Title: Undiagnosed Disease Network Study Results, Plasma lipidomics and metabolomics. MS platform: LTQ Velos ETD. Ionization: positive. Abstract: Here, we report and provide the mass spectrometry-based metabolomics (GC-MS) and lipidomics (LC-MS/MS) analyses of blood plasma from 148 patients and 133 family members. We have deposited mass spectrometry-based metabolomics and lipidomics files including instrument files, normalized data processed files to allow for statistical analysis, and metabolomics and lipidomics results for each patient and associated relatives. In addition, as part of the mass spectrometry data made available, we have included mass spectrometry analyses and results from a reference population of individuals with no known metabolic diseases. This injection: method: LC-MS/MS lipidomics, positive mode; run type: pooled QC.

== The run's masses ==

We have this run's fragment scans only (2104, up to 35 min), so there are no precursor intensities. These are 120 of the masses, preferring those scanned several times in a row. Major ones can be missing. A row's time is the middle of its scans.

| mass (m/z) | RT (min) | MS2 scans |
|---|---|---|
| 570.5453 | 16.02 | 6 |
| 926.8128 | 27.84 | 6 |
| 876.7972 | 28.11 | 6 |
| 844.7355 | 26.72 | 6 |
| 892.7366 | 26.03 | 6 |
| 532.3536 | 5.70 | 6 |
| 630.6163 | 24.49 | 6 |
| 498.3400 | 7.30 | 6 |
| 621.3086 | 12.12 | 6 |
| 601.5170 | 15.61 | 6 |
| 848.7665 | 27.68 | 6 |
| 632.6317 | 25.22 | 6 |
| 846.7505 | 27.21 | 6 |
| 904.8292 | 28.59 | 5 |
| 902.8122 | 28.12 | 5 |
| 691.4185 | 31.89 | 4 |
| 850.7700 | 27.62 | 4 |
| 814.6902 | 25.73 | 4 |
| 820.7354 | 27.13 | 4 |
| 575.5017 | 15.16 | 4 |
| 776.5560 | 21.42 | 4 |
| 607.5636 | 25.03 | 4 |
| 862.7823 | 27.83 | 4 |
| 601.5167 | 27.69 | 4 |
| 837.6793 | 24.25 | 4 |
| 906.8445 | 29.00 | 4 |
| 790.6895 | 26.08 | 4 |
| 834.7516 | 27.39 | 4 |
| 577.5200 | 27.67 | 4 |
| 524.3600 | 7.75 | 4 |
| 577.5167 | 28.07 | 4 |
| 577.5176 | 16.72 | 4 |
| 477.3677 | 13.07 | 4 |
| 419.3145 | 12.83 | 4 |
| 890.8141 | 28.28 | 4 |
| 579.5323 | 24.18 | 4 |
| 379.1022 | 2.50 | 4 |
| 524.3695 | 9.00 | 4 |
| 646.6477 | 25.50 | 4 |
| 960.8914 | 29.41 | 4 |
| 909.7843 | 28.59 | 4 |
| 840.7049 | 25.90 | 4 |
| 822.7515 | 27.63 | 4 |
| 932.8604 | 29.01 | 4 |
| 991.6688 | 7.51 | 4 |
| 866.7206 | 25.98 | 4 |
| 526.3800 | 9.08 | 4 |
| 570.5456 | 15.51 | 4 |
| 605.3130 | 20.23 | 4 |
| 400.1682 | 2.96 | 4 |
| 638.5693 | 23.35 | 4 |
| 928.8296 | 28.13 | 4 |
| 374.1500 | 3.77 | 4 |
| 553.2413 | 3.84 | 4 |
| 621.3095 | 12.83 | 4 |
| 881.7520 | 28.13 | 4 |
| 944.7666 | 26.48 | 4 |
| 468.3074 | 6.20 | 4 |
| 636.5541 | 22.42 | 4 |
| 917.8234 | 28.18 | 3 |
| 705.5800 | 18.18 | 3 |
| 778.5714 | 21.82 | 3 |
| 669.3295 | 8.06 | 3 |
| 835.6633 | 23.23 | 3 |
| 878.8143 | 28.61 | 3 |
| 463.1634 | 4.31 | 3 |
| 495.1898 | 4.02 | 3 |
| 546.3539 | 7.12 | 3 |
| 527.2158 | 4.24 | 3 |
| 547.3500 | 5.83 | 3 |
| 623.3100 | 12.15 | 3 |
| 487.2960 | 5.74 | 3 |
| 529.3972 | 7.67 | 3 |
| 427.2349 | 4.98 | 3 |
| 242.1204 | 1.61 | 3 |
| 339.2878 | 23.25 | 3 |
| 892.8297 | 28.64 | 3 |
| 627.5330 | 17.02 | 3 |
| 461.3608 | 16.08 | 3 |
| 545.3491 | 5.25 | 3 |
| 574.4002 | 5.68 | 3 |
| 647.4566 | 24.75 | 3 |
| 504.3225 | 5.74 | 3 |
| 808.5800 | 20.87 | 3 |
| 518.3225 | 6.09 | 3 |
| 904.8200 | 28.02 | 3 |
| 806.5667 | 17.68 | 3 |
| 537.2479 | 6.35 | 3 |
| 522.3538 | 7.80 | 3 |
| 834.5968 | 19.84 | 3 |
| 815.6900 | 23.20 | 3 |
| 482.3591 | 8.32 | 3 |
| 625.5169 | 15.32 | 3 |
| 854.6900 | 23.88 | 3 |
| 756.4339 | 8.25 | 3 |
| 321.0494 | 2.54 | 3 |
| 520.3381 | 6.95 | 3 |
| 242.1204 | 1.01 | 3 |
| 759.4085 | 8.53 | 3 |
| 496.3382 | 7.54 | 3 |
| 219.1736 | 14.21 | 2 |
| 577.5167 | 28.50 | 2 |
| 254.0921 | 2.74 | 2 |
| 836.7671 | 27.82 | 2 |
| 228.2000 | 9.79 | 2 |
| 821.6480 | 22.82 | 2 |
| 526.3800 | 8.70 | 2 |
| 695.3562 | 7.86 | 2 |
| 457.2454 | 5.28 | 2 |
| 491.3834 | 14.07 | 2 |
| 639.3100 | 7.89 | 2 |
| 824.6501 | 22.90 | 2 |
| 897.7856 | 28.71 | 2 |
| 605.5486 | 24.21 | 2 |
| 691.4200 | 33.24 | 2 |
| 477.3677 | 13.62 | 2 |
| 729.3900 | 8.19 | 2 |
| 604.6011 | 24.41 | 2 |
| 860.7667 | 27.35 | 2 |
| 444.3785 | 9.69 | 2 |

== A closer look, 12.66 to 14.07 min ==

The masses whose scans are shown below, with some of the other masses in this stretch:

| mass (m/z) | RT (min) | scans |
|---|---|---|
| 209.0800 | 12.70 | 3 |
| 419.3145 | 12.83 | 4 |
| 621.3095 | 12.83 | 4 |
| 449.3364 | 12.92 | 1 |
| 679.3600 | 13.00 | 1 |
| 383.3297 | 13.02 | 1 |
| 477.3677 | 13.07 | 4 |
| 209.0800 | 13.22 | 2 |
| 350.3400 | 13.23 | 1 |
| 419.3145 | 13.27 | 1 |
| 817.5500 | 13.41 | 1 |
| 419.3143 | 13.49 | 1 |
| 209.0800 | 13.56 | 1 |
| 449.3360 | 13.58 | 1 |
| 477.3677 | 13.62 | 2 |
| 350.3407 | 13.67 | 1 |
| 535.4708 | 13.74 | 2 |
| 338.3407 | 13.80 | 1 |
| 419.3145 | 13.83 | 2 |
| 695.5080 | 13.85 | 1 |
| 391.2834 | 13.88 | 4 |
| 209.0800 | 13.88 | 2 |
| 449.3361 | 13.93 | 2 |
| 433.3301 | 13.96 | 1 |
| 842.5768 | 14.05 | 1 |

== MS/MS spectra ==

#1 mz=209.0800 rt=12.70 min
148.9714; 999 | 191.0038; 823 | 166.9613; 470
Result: Ion formula C11H13O4+; adduct and structure open. This scan alone may not settle the call. Some main peaks are unassigned, so the spectrum may be mixed.

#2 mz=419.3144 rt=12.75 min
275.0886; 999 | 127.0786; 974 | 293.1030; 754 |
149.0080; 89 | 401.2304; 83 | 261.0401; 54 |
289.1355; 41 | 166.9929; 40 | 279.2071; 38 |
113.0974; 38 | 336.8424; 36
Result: Ion formula C26H43O4+; adduct and structure open. This scan alone may not settle the call. Some main peaks are unassigned, so the spectrum may be mixed.

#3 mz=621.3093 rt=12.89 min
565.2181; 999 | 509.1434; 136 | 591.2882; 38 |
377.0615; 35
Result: Ion formula C33H51O7P2+; adduct and structure open. This scan alone may not settle the call. Some main peaks are unassigned, so the spectrum may be mixed.

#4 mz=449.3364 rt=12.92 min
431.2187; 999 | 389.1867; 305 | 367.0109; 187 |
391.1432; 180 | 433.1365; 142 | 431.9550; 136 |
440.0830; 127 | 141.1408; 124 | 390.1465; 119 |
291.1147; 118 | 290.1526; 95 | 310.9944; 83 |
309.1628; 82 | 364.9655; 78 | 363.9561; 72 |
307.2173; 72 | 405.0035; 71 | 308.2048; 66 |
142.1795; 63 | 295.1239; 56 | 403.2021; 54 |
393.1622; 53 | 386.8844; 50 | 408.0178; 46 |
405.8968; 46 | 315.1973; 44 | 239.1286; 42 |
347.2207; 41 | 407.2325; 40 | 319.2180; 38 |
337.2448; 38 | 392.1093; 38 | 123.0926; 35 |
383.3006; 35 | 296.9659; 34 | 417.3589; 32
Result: Ion formula probably C26H45N2O4+. This scan alone may not settle the call. Some main peaks are unassigned, so the spectrum may be mixed.

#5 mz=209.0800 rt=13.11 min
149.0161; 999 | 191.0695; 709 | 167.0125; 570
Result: Ion C11H13O4+, likely [M+H]+ of C11H12O4; structure open. Some main peaks are unassigned, so the spectrum may be mixed.

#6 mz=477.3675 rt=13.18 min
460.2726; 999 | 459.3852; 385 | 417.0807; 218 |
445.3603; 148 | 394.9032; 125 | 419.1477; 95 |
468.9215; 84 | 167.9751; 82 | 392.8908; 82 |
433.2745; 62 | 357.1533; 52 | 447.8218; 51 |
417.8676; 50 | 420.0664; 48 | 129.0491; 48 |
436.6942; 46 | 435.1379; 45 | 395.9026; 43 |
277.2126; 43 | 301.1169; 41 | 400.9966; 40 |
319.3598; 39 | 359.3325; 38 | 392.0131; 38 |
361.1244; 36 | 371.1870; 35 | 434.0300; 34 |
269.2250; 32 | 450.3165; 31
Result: Ion formula probably C28H49N2O4+. This scan alone may not settle the call. Some main peaks are unassigned, so the spectrum may be mixed.

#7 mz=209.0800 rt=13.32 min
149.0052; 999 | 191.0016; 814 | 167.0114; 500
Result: Ion formula probably C11H13O4+. Some main peaks are unassigned, so the spectrum may be mixed.

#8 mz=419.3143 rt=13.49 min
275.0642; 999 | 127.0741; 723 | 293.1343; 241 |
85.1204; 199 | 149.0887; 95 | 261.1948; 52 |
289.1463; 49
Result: Ion formula C26H43O4+; adduct and structure open. This scan alone may not settle the call. Some main peaks are unassigned, so the spectrum may be mixed.

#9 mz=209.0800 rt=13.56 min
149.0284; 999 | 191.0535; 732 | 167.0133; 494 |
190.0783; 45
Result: Ion formula probably C11H13O4+. Some main peaks are unassigned, so the spectrum may be mixed.

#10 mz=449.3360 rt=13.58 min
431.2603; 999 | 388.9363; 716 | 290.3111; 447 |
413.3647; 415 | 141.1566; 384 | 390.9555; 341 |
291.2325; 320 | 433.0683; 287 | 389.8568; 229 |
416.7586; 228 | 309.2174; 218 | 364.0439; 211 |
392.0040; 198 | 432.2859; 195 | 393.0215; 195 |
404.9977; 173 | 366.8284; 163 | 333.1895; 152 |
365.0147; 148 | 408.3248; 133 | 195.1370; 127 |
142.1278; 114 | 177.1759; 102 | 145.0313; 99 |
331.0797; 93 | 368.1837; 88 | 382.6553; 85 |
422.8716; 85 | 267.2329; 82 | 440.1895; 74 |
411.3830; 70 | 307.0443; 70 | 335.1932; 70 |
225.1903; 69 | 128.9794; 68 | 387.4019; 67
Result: Ion formula probably C26H45N2O4+. This scan alone may not settle the call. Some main peaks are unassigned, so the spectrum may be mixed.

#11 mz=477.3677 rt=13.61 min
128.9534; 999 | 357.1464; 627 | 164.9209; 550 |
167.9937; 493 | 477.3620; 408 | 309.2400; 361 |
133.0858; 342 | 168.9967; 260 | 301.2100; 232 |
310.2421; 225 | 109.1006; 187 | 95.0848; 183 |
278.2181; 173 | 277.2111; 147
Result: Ion formula probably C28H49N2O4+. This scan alone may not settle the call.

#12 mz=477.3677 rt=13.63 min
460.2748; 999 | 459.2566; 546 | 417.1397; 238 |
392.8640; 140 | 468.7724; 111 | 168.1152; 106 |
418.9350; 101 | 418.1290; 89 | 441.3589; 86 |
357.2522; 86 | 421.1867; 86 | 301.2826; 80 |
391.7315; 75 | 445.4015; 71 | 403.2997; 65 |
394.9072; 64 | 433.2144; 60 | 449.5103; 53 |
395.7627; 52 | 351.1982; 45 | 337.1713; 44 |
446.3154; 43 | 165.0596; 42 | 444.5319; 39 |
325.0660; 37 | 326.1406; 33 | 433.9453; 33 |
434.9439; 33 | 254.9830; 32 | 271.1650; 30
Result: Ion formula probably C28H49N2O4+. This scan alone may not settle the call. Some main peaks are unassigned, so the spectrum may be mixed.

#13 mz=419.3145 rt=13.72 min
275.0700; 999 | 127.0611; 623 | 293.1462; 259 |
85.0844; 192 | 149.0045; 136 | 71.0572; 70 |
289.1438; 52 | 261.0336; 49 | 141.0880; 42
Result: Ion formula C26H43O4+; adduct and structure open. This scan alone may not settle the call. Some main peaks are unassigned, so the spectrum may be mixed.

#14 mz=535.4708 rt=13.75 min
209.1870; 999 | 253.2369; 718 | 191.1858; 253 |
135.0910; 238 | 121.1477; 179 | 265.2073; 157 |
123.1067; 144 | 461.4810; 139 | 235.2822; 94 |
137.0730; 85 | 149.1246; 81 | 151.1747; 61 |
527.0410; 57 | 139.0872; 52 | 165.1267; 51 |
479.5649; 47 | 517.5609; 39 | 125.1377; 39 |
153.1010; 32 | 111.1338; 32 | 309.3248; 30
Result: Ion formula C34H63O4+; adduct and structure open. This scan alone may not settle the call.

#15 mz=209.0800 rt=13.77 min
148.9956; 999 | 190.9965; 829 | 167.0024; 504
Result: Ion formula probably C11H13O4+. Some main peaks are unassigned, so the spectrum may be mixed.

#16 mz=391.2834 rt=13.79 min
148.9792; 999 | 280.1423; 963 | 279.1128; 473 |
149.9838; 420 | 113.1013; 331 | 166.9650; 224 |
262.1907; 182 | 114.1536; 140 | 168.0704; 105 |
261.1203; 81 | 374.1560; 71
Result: Ion formula C24H39O4+; adduct and structure open. This scan alone may not settle the call. Some main peaks are unassigned, so the spectrum may be mixed.

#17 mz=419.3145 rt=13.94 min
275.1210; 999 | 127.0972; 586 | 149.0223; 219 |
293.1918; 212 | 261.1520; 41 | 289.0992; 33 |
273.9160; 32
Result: Ion formula C26H43O4+; adduct and structure open. This scan alone may not settle the call. Some main peaks are unassigned, so the spectrum may be mixed.

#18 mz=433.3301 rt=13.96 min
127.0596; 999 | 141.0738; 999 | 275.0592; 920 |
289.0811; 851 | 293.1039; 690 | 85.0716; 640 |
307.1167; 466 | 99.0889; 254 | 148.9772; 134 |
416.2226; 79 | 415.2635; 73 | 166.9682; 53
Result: Ion formula probably C27H45O4+. This scan alone may not settle the call. Some main peaks are unassigned, so the spectrum may be mixed.

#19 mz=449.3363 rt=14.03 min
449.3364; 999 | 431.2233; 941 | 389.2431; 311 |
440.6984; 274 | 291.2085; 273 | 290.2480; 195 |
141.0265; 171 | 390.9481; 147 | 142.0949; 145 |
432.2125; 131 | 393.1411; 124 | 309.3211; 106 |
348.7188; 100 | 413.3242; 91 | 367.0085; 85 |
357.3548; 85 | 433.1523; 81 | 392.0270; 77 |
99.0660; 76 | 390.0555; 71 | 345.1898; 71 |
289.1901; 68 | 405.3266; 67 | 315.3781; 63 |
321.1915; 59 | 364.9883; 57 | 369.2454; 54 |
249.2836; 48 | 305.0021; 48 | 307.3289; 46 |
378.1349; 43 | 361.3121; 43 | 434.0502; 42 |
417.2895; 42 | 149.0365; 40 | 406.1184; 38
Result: Ion formula probably C26H45N2O4+. This scan alone may not settle the call.

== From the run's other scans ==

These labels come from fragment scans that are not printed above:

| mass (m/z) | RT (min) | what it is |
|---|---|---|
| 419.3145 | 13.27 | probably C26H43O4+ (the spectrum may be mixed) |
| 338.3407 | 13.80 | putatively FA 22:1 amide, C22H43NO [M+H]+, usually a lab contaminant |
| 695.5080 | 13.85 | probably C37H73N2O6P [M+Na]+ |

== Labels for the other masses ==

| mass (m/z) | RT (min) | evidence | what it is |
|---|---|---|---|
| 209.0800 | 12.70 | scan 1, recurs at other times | probably C11H13O4+ (the spectrum may be mixed) (perhaps background, or a peak's tail) |
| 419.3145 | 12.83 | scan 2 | probably C26H43O4+ (the spectrum may be mixed) |
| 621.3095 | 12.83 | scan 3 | probably C33H51O7P2+ (the spectrum may be mixed) |
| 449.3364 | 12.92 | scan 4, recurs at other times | tentatively C26H45N2O4+ (the spectrum may be mixed) (perhaps background, or a peak's tail) |
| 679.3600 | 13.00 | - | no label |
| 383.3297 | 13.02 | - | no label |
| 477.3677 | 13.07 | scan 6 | tentatively C28H49N2O4+ (the spectrum may be mixed) |
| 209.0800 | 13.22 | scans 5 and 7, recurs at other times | probably C11H12O4 [M+H]+ (the spectrum may be mixed) (perhaps background, or a peak's tail) |
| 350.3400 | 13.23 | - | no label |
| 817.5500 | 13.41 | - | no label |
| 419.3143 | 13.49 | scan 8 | probably C26H43O4+ (the spectrum may be mixed) |
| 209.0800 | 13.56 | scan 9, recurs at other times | tentatively C11H13O4+ (the spectrum may be mixed) (perhaps background, or a peak's tail) |
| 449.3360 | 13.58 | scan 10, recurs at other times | tentatively C26H45N2O4+ (the spectrum may be mixed) (perhaps background, or a peak's tail) |
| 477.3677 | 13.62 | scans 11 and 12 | tentatively C28H49N2O4+ |
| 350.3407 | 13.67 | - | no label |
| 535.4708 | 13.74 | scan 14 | probably C34H63O4+ |
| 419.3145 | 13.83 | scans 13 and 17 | probably C26H43O4+ (the spectrum may be mixed) |
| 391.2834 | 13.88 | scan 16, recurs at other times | probably C24H39O4+ (the spectrum may be mixed) (perhaps background, or a peak's tail) |
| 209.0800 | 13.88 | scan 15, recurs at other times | tentatively C11H13O4+ (the spectrum may be mixed) (perhaps background, or a peak's tail) |
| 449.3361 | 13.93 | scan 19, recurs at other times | tentatively C26H45N2O4+ (perhaps background, or a peak's tail) |
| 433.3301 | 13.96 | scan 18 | tentatively C27H45O4+ (the spectrum may be mixed) |
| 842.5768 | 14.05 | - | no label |